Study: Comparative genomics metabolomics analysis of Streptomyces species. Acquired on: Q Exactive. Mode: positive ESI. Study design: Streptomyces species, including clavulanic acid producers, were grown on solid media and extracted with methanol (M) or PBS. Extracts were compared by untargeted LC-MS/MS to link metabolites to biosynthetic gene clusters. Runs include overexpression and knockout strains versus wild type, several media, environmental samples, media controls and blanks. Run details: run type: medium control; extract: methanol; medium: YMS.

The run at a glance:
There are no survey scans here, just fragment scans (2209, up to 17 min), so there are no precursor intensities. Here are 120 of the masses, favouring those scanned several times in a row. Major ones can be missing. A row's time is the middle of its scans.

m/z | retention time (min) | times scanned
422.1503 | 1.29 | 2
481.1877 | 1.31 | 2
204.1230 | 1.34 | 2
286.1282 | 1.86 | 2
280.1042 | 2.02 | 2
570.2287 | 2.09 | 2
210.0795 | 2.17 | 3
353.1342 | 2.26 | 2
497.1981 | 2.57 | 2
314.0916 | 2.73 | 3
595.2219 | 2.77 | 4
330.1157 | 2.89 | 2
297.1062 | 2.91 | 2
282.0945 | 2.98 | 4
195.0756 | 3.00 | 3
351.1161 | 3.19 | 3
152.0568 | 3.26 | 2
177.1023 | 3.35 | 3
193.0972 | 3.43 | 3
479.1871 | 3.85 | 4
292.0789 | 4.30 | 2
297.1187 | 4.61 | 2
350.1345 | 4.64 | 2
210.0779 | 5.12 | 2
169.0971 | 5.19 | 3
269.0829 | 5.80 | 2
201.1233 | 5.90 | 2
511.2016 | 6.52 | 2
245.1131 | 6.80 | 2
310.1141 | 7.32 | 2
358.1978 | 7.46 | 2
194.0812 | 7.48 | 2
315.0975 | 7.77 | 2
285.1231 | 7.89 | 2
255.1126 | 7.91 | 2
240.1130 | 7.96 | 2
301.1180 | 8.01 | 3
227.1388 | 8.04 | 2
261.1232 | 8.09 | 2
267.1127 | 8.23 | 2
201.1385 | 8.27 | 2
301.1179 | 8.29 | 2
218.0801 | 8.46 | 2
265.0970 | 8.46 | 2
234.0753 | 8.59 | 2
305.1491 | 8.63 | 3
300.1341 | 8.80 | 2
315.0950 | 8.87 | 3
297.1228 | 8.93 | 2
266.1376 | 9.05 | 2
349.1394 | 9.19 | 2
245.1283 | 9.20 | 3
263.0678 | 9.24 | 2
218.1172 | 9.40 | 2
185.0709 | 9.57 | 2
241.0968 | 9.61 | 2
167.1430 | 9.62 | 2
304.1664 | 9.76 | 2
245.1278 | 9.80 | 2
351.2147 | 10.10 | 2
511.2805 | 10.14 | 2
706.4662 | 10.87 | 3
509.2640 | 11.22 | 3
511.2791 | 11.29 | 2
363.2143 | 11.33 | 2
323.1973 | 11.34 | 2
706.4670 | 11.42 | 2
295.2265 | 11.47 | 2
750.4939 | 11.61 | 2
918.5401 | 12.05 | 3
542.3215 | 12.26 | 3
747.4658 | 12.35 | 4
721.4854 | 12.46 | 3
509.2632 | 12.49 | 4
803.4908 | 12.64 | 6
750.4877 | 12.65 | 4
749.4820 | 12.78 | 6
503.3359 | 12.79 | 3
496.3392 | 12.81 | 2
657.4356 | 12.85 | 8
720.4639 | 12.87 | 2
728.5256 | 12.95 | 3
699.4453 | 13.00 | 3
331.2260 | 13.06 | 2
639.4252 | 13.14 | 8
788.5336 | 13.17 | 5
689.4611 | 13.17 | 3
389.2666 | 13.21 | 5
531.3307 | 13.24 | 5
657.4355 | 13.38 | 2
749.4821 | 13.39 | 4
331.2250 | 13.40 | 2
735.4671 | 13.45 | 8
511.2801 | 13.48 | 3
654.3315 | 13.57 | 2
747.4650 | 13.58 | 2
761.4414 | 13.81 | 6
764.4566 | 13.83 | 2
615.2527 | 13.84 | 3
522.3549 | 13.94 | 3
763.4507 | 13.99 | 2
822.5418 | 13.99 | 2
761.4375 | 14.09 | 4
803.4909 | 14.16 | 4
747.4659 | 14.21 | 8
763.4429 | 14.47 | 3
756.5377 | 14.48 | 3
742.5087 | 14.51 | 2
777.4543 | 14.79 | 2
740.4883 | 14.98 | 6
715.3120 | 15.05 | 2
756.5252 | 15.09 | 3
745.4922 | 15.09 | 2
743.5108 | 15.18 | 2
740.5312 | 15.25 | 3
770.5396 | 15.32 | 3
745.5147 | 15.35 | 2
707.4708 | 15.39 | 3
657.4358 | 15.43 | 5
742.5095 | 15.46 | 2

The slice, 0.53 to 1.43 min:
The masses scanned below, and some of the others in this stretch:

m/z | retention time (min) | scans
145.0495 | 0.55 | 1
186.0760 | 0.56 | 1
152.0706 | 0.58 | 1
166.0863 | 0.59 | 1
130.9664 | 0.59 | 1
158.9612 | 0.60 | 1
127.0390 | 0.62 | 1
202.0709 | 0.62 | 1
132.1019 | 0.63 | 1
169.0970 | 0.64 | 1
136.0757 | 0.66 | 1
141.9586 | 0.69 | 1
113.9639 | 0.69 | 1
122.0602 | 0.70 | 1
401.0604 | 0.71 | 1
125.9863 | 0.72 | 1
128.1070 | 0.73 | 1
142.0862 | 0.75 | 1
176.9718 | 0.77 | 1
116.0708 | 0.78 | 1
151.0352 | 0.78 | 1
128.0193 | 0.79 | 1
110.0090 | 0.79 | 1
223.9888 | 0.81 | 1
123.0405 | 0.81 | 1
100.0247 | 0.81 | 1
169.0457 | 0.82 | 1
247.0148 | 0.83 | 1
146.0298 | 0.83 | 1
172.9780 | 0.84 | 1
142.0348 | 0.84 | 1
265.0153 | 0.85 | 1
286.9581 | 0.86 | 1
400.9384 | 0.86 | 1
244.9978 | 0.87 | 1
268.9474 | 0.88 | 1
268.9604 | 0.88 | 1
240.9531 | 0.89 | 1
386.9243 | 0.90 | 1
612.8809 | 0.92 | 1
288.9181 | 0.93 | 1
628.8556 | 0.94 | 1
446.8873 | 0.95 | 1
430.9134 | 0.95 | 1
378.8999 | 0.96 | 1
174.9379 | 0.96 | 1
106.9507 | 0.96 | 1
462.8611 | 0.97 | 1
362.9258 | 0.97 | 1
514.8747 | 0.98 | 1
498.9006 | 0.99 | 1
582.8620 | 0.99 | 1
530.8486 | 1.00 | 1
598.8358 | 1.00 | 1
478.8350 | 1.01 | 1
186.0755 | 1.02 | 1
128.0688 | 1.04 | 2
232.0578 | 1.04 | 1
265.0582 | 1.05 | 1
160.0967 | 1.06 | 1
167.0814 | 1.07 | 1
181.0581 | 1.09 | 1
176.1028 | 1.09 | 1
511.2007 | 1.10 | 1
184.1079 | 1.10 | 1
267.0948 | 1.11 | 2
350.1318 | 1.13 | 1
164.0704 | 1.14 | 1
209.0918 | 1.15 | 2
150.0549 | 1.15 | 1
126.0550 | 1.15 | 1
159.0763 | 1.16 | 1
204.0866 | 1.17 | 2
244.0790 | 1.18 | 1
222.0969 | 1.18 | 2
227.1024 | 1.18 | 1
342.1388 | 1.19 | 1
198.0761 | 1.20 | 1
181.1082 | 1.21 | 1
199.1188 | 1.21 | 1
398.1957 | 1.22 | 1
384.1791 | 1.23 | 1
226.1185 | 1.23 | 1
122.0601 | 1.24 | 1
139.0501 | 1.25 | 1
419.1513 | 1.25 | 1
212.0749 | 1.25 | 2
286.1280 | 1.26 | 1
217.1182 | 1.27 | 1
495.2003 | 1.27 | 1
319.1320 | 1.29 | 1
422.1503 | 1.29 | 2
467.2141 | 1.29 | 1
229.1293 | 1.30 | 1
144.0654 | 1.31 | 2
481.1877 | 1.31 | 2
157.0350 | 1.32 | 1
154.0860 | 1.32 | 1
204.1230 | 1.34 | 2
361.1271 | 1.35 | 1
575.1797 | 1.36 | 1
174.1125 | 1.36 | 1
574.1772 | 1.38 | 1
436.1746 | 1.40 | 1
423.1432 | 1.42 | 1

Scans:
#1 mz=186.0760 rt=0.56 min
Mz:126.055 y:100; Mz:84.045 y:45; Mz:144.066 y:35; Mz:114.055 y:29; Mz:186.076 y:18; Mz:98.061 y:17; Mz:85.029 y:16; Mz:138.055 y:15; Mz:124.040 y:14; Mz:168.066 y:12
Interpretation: Assigned product ions: 144.066 C6H10NO3+, 126.055 C6H8NO2+, 84.045 C4H6NO+. Ion formula C8H12NO4+; adduct and structure open.

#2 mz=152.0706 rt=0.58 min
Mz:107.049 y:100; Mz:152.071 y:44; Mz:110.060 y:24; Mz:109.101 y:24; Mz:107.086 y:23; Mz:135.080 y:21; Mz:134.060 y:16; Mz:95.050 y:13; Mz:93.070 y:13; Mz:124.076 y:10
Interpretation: Assigned ions: 134.060 C8H8NO+, 110.060 C6H8NO+, 107.049 C7H7O+. Ion formula C8H10NO2+; adduct and structure open.

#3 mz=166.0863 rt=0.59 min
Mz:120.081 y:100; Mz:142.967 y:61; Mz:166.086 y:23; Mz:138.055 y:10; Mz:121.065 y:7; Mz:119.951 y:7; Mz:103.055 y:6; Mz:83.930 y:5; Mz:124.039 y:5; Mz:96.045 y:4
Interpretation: Assigned product ions: 138.055 C7H8NO2+, 121.065 C8H9O+, 120.081 C8H10N+, 103.055 C8H7+. Likely formula C9H11NO2 ([M+H]+, ion C9H12NO2+).
Possible structures for C9H11NO2 [M+H]+ (probability):
- 48% Phenylalanine, NC(Cc1ccccc1)C(=O)O
- 52% something else

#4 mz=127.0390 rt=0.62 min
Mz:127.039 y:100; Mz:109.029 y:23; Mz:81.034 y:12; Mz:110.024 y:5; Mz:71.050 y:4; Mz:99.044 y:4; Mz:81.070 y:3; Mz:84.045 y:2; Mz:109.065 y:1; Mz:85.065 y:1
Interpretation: Assigned product ions: 109.029 C6H5O2+, 99.044 C5H7O2+, 81.034 C5H5O+, 71.050 C4H7O+. Ion formula C6H7O3+; adduct and structure open.

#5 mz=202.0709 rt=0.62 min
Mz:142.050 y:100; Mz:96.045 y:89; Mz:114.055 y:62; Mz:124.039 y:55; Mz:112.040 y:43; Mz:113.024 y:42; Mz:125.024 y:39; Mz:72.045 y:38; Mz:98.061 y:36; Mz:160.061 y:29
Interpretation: Peaks explained: 142.050 C6H8NO3+, 124.039 C6H6NO2+, 114.055 C5H8NO2+, 96.045 C5H6NO+. Ion formula C8H12NO5+; adduct and structure open.
Possible structures (probability):
- 29% CC(=O)NC1C(=O)OC(CO)C(O)C1O as [M+H-H2O]+
- 12% CC(=O)NC1=CC(O)C(CO)OC1=O as [M+H]+
- 5% CC(=O)NC1C2OCC(O2)C2OC12O as [M+H]+
- 54% something else

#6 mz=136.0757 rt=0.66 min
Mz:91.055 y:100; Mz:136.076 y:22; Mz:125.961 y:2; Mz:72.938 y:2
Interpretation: Ion formula C8H10NO+; adduct and structure open.

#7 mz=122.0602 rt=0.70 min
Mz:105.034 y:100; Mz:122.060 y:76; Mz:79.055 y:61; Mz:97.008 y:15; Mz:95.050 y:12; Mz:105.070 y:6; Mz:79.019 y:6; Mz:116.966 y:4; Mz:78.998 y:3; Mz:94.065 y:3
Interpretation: Peaks explained: 105.034 C7H5O+, 95.050 C6H7O+, 79.055 C6H7+, 79.019 C5H3O+. Ion formula C7H8NO+; adduct and structure open.

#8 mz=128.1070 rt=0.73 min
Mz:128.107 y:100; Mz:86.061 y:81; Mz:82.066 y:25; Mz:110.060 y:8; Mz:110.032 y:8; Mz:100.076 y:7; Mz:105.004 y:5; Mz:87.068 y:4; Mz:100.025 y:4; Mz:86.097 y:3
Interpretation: Assigned product ions: 100.076 C5H10NO+, 86.061 C4H8NO+, 82.066 C5H8N+. Ion formula C7H14NO+; adduct and structure open.

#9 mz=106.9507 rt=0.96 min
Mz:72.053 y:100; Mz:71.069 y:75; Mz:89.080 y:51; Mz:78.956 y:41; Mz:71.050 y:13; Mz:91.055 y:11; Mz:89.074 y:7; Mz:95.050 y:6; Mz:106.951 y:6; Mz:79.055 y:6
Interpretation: Mass differences fit CO to 78.956. Formula: undetermined. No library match.

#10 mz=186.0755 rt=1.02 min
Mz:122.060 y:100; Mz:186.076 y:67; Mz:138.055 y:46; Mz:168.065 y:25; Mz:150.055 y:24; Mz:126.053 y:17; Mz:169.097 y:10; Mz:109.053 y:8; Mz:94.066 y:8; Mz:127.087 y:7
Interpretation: Fragment formulas: 168.065 C8H10NO3+, 150.055 C8H8NO2+, 138.055 C7H8NO2+, 122.060 C7H8NO+. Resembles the [M+H]+ spectrum of a known compound (OCC(O)CNc1ccc(O)cc1, m/z 184.0968); the precursor differs by +O -CH2. Ion C8H12NO4+, neutral C8H11NO4. The link is tentative.

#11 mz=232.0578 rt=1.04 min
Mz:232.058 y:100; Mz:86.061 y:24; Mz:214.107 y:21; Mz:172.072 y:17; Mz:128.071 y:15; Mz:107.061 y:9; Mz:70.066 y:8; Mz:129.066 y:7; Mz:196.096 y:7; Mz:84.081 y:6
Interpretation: By mass alone: 172.072 C6H10N3O3+, 129.066 C5H9N2O2+, 128.071 C6H10NO2+, 86.061 C4H8NO+. Formula: undetermined. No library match.

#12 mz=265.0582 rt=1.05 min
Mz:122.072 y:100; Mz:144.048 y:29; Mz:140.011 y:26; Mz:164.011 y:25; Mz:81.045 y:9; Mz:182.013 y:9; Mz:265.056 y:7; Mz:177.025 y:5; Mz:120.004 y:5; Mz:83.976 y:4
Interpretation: By mass alone: 122.072 C6H8N3+, 81.045 C4H5N2+. Formula: undetermined. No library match.

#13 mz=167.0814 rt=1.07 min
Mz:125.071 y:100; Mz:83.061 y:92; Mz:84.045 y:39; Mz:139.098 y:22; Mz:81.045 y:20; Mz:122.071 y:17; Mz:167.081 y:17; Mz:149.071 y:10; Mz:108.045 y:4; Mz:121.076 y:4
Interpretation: Assigned ions: 125.071 C6H9N2O+, 84.045 C4H6NO+, 83.061 C4H7N2+. Ion formula C8H11N2O2+; adduct and structure open.
Possible structures for C8H10N2O2 [M+H]+ (probability):
- 8% N-(5-acetyl-1H-pyrrol-3-yl)acetamide, CC(=O)Nc1c[nH]c(C(C)=O)c1
- 7% 1-(4-acetylpyrazin-1-yl)ethanone, CC(=O)N1C=CN(C(C)=O)C=C1
- 85% something else

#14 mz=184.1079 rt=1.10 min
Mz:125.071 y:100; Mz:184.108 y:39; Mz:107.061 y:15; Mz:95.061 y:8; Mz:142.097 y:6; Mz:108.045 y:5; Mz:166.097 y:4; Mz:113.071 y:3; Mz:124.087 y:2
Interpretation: Likely formula C8H13N3O2 ([M+H]+, ion C8H14N3O2+).

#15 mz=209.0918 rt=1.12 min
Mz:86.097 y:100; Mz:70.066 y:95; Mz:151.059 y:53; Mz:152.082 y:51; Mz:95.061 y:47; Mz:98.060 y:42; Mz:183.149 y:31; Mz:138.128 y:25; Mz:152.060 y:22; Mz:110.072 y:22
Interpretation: Best ion formula, uncertain: C10H13N2O3+. Another ion of the same compound would help confirm this.

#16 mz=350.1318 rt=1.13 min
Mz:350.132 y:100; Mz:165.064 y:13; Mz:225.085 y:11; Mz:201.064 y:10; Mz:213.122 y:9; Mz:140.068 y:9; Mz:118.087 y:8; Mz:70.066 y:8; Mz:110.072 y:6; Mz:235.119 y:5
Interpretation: By mass alone: 118.087 C5H12NO2+, 110.072 C5H8N3+. Often a marker: 110.072 (histidine immonium); isomers are possible. Formula: undetermined. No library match.

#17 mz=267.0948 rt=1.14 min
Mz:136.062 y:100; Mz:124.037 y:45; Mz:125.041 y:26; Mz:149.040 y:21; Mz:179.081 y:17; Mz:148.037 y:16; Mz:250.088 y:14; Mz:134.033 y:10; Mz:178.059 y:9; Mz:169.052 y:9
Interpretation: By mass alone: 136.062 C5H6N5+. Often a marker: 136.062 (protonated adenine); isomers are possible. Formula: undetermined. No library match.

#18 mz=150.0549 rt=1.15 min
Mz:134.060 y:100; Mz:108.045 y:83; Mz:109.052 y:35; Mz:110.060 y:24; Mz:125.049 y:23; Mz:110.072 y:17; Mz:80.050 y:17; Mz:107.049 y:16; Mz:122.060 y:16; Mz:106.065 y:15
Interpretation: Mass differences fit CO to 122.060, C2H2O to 108.045, HNCO to 107.049, CO2 to 106.065. Fragments: 108.045 C6H6NO+, 80.050 C5H6N+. Ion formula C8H8NO2+; adduct and structure open.

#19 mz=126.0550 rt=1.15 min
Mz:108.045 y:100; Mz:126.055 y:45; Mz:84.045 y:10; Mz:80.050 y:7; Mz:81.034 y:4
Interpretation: Fragments: 108.045 C6H6NO+, 84.045 C4H6NO+, 80.050 C5H6N+. Ion formula C6H8NO2+; adduct and structure open. May be an in-source fragment.

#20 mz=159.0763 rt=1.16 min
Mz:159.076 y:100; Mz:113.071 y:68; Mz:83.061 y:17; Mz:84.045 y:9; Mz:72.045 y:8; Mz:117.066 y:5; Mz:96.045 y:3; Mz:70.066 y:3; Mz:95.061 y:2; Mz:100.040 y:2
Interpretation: [M+H]+, C6H10N2O3, CC1=NC(C(=O)O)C(O)CN1, 5-hydroxyectoine [level 2]

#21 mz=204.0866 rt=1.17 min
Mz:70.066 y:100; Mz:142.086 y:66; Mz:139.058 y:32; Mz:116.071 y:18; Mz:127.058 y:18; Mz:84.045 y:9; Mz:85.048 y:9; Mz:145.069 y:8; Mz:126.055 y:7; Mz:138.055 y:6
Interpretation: Fragment formulas: 142.086 C7H12NO2+, 138.055 C7H8NO2+, 126.055 C6H8NO2+, 116.071 C5H10NO2+, 84.045 C4H6NO+, 70.066 C4H8N+. Ion formula C8H14NO5+; adduct and structure open.

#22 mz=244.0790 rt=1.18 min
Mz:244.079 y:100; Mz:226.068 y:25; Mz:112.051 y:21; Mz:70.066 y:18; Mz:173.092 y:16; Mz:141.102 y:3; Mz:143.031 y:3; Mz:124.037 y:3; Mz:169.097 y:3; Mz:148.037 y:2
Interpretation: Mass differences fit H2O to 226.068. Fragments: 226.068 C8H13NNaO5+, 70.066 C4H8N+. [M+Na]+ of C8H15NO6; a weak lead is N-acetylglucosamine, CC(=O)NC1C(O)OC(CO)C(O)C1O or something close to it. Class: Organooxygen compounds.
Possible structures for C8H15NO6 [M+Na]+ (probability):
- 34% N-acetylglucosamine, CC(=O)NC1C(O)OC(CO)C(O)C1O
- 12% N-Acetyl-D-Mannosamine, CC(=O)NC(C=O)C(O)C(O)C(O)CO
- 54% something else

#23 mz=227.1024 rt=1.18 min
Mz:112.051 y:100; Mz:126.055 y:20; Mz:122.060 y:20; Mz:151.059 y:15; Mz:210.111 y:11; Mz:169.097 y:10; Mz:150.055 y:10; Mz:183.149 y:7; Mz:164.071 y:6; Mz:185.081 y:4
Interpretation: Peaks explained: 169.097 C8H13N2O2+, 164.071 C9H10NO2+, 150.055 C8H8NO2+, 126.055 C6H8NO2+, 122.060 C7H8NO+. Best ion formula, uncertain: C10H15N2O4+.

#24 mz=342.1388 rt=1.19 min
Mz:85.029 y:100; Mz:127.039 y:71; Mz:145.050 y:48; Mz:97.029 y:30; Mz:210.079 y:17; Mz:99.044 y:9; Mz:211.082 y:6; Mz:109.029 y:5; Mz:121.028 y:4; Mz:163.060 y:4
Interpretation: Peaks explained: 145.050 C6H9O4+, 127.039 C6H7O3+, 85.029 C4H5O2+. Likely formula C12H20O10 ([M+NH4]+, ion C12H24NO10+).
Possible structures for C12H20O10 [M+NH4]+ (probability):
- 5% OCC1OC(OC2(CO)OC3COC2C3O)C(O)C(O)C1O
- 5% OCC1OC(OC2C3COC(O3)C(O)C2O)C(O)C(O)C1O
- 4% OCC1OC2OC3C(OC(CO)C(O)C3O)OC2C(O)C1O
- 86% something else

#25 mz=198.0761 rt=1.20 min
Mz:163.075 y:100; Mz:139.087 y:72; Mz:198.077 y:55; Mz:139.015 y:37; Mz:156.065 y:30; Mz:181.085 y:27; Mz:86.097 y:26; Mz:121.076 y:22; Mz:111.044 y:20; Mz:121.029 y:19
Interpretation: Mass differences fit C2H2O to 156.065. Fragments: 156.065 C7H10NO3+, 121.029 C7H5O2+, 111.044 C6H7O2+. Best ion formula, uncertain: C9H12NO4+.

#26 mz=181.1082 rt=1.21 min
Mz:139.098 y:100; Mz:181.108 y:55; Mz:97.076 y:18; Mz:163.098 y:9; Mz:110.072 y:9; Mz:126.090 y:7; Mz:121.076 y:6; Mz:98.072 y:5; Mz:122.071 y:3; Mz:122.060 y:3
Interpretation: Assigned ions: 163.098 C8H11N4+, 139.098 C6H11N4+, 110.072 C5H8N3+, 97.076 C5H9N2+. Ion formula C8H13N4O+; adduct and structure open.

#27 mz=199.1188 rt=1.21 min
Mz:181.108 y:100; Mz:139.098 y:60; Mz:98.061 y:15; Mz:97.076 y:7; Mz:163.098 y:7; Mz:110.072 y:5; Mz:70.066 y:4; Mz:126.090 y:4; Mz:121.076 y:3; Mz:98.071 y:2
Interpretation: Fragment formulas: 181.108 C8H13N4O+, 139.098 C6H11N4+, 98.061 C5H8NO+. Likely formula C8H14N4O2 ([M+H]+, ion C8H15N4O2+).

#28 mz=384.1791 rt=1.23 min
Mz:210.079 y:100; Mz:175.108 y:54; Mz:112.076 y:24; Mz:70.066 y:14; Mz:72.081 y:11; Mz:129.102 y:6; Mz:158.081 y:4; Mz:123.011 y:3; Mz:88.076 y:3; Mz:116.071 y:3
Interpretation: By mass alone: 129.102 C6H13N2O+, 112.076 C6H10NO+. Tentative formulas, best first: C14H30N3O7S+, score 0.14. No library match.

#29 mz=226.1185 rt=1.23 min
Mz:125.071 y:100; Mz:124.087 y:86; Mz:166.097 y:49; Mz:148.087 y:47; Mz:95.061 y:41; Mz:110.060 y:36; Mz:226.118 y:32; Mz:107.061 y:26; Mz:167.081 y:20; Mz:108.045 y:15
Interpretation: Likely formula C10H15N3O3 ([M+H]+, ion C10H16N3O3+).

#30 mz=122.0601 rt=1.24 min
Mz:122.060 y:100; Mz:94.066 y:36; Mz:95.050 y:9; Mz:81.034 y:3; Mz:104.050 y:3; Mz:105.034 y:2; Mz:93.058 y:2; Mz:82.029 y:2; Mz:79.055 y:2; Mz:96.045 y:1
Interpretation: Assigned ions: 105.034 C7H5O+, 104.050 C7H6N+, 95.050 C6H7O+, 94.066 C6H8N+, 82.029 C4H4NO+, 81.034 C5H5O+. Ion formula C7H8NO+; adduct and structure open. Class: Benzene and substituted derivatives.

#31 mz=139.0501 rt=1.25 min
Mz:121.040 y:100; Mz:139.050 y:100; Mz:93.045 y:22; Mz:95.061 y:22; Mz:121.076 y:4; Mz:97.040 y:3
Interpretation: Peaks explained: 121.040 C6H5N2O+, 93.045 C5H5N2+. [M+H]+ of Urocanic acid (C6H6N2O2); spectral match. n1c[nH]c(C=CC(=O)O)c1

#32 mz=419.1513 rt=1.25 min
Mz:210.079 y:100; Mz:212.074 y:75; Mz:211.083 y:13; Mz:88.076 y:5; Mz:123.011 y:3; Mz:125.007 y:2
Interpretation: Assigned product ions: 212.074 C10H14NO2S+, 210.079 C7H16NO4S+. Ion formula C14H31N2O8S2+; adduct and structure open.

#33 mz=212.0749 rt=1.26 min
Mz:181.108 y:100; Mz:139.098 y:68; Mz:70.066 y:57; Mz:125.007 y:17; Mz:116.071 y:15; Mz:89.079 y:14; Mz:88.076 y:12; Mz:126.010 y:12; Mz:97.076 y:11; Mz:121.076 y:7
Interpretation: By mass alone: 88.076 C4H10NO+. Formula: undetermined. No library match.

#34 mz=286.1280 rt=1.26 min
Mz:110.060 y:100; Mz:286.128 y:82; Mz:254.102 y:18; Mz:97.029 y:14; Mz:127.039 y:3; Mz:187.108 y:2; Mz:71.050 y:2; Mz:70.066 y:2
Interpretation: Fragment formulas: 254.102 C12H16NO5+, 110.060 C6H8NO+. Ion formula C13H20NO6+; adduct and structure open.

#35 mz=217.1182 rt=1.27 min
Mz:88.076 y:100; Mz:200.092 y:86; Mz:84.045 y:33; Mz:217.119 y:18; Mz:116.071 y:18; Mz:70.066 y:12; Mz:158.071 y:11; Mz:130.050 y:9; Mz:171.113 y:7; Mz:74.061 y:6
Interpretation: Mass differences fit NH3 to 200.092, C5H7NO3 to 88.076. Fragments: 200.092 C9H14NO4+, 88.076 C4H10NO+. [M+H]+ of C9H16N2O4; best candidate, uncertain: 2-amino-5-morpholin-4-yl-5-oxopentanoic acid, NC(CCC(=O)N1CCOCC1)C(=O)O. Class: Carboxylic acids and derivatives.
Possible structures for C9H16N2O4 [M+H]+ (probability):
- 64% 2-amino-5-morpholin-4-yl-5-oxopentanoic acid, NC(CCC(=O)N1CCOCC1)C(=O)O
- 36% something else

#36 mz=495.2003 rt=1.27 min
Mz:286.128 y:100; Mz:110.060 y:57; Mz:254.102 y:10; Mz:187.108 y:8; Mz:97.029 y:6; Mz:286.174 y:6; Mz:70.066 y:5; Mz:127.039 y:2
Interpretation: By mass alone: 110.060 C6H8NO+, 97.029 C5H5O2+. Tentative formulas, best first: C20H35N2O10S+, score 0.33. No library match.

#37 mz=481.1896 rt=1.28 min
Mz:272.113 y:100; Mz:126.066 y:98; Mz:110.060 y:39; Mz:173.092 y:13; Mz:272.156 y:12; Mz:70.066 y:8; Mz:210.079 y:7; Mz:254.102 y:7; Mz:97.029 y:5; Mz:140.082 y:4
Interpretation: By mass alone: 173.092 C7H13N2O3+, 126.066 C5H8N3O+, 110.060 C6H8NO+. Formula: undetermined. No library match.

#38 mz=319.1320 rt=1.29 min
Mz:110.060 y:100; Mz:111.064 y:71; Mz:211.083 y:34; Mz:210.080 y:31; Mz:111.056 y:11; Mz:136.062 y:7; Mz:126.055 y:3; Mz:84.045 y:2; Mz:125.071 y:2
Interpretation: By mass alone: 136.062 C5H6N5+, 110.060 C6H8NO+. Formula: undetermined. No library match.

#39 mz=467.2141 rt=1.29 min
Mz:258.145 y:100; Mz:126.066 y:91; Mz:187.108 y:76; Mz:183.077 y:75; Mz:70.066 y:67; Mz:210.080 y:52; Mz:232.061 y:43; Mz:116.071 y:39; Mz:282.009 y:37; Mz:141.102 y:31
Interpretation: By mass alone: 141.102 C7H13N2O+, 126.066 C5H8N3O+, 116.071 C5H10NO2+. Formula: undetermined. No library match.

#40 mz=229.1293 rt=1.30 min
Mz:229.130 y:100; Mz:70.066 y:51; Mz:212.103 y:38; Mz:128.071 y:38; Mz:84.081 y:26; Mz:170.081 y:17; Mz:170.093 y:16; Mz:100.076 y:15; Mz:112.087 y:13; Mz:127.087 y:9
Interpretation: Mass differences fit NH3 to 212.103. Likely formula C9H16N4O3 ([M+H]+, ion C9H17N4O3+). Class: Carboxylic acids and derivatives.

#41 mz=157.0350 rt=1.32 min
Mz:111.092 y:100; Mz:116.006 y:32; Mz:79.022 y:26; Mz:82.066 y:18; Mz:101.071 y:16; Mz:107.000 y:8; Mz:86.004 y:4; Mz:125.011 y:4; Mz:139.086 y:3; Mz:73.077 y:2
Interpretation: Ion formula C4H13O2S2+; adduct and structure open. A better scan would help confirm this.

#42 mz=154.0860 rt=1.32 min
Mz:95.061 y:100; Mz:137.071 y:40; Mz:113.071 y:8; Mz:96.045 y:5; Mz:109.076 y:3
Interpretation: Best ion formula, uncertain: C8H12NO2+. A better scan would help confirm this. Some main peaks are unassigned, so the spectrum may be mixed.

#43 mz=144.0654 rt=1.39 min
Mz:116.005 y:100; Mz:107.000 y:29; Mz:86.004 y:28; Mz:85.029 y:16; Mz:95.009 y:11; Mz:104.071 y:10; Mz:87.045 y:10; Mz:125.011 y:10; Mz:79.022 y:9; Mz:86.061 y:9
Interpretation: Assigned product ions: 87.045 C4H7O2+, 85.029 C4H5O2+. Ion formula C6H10NO3+; adduct and structure open. Some main peaks are unassigned, so the spectrum may be mixed.

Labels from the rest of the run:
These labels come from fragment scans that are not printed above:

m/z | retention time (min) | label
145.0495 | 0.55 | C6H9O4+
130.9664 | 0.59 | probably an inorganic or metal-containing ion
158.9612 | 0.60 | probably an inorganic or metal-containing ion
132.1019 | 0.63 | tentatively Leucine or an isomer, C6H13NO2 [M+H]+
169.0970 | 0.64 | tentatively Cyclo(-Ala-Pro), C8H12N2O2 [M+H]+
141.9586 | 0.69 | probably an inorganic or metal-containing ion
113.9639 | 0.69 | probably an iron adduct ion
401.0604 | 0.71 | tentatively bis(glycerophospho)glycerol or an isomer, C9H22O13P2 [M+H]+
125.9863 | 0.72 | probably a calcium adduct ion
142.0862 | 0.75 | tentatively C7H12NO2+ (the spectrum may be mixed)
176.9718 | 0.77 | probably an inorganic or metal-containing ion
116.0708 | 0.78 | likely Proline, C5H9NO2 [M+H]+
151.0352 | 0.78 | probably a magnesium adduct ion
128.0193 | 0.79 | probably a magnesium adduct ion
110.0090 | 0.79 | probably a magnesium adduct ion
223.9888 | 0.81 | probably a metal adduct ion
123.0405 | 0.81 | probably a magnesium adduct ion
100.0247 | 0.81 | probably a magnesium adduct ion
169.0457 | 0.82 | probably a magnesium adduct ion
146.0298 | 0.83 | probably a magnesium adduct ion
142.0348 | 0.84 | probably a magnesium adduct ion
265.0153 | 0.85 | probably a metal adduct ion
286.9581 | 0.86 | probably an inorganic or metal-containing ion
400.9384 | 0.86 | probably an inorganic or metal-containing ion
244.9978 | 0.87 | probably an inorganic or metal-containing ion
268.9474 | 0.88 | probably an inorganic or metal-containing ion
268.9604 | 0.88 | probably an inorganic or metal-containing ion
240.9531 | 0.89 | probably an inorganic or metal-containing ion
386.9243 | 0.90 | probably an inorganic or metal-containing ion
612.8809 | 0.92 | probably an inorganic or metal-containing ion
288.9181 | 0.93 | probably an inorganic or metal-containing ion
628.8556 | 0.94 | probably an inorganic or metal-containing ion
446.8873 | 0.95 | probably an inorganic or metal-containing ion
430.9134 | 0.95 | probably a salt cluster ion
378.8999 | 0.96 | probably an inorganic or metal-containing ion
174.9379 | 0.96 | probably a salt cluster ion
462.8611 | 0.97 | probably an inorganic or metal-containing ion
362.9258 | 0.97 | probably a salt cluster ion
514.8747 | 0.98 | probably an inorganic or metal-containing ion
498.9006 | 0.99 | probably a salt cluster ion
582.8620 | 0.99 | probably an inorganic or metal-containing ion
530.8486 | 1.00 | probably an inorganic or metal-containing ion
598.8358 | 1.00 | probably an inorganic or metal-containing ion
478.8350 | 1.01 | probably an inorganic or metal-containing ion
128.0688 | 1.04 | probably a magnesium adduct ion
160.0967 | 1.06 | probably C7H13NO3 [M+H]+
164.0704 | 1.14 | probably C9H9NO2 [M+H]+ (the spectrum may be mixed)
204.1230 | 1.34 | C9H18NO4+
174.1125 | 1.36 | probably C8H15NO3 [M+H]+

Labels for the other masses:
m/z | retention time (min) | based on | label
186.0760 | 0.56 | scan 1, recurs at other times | C8H12NO4+ (perhaps background, or a peak's tail)
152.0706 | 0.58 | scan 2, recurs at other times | C8H10NO2+ (perhaps background, or a peak's tail)
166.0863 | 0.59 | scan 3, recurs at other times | probably C9H11NO2 [M+H]+ (perhaps background, or a peak's tail)
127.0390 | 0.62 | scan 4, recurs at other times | C6H7O3+ (perhaps background, or a peak's tail)
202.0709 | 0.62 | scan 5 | C8H12NO5+
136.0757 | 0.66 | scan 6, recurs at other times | C8H10NO+ (perhaps background, or a peak's tail)
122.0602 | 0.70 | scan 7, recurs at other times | C7H8NO+ (perhaps background, or a peak's tail)
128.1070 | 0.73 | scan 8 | C7H14NO+
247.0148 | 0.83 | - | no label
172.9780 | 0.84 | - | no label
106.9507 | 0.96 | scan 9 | no label
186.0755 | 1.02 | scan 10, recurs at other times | probably C8H11NO4 [M+H]+ (perhaps background, or a peak's tail)
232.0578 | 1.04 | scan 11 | no label
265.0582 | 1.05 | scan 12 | no label
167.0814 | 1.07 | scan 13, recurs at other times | C8H11N2O2+ (perhaps background, or a peak's tail)
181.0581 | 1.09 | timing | probably [M+Na]+ of the molecule that gives 159.0763 (putatively 5-hydroxyectoine)
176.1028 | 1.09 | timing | probably [M+NH4]+ of the molecule that gives 159.0763 (putatively 5-hydroxyectoine)
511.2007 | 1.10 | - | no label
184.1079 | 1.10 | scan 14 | probably C8H13N3O2 [M+H]+
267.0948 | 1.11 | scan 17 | no label
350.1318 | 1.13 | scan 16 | no label
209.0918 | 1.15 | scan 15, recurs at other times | tentatively C10H13N2O3+ (perhaps background, or a peak's tail)
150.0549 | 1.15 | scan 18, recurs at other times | C8H8NO2+ (perhaps background, or a peak's tail)
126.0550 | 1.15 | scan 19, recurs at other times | C6H8NO2+ (perhaps background, or a peak's tail)
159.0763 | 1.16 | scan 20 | putatively 5-hydroxyectoine, C6H10N2O3 [M+H]+
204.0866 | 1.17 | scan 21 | C8H14NO5+
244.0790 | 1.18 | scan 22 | tentatively N-acetylglucosamine or an isomer, C8H15NO6 [M+Na]+
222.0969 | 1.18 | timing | probably [M+H]+ of the molecule that gives 244.0790 (tentatively N-acetylglucosamine or an isomer)
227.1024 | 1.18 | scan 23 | tentatively C10H15N2O4+
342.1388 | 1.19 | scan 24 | probably C12H20O10 [M+NH4]+
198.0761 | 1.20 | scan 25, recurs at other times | tentatively C9H12NO4+ (perhaps background, or a peak's tail)
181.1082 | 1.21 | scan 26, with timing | probably [M+H-H2O]+ of the molecule that gives 199.1188 (C8H14N4O2)
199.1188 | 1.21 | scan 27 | probably C8H14N4O2 [M+H]+
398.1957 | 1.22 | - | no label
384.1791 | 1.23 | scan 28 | no label
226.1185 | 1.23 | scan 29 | probably C10H15N3O3 [M+H]+
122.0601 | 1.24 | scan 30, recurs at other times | C7H8NO+ (perhaps background, or a peak's tail)
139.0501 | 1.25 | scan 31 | putatively Urocanic acid, C6H6N2O2 [M+H]+
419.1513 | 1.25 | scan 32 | C14H31N2O8S2+
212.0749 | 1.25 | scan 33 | no label
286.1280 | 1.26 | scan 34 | C13H20NO6+
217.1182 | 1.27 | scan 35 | tentatively 2-amino-5-morpholin-4-yl-5-oxopentanoic acid, C9H16N2O4 [M+H]+
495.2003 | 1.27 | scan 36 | no label
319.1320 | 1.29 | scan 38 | no label
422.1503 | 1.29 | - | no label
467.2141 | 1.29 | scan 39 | no label
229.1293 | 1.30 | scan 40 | probably C9H16N4O3 [M+H]+
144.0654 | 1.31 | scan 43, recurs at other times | probably C6H10NO3+ (the spectrum may be mixed) (perhaps background, or a peak's tail)
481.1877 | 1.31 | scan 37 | no label
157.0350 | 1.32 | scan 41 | probably C4H13O2S2+
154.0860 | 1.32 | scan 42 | tentatively C8H12NO2+ (the spectrum may be mixed)
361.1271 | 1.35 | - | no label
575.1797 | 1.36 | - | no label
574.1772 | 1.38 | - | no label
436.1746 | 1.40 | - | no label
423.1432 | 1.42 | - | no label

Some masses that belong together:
- At 1.16 min, 3 masses probably come from one molecule, putatively 5-hydroxyectoine (C6H10N2O3): 159.0763 [M+H]+, 181.0581 [M+Na]+ and 176.1028 [M+NH4]+.
- At 1.18 min, 2 masses probably come from one molecule, tentatively N-acetylglucosamine or an isomer (C8H15NO6): 244.0790 [M+Na]+ and 222.0969 [M+H]+.
- At 1.21 min, 2 masses probably come from one molecule, C8H14N4O2: 199.1188 [M+H]+ and 181.1082 [M+H-H2O]+.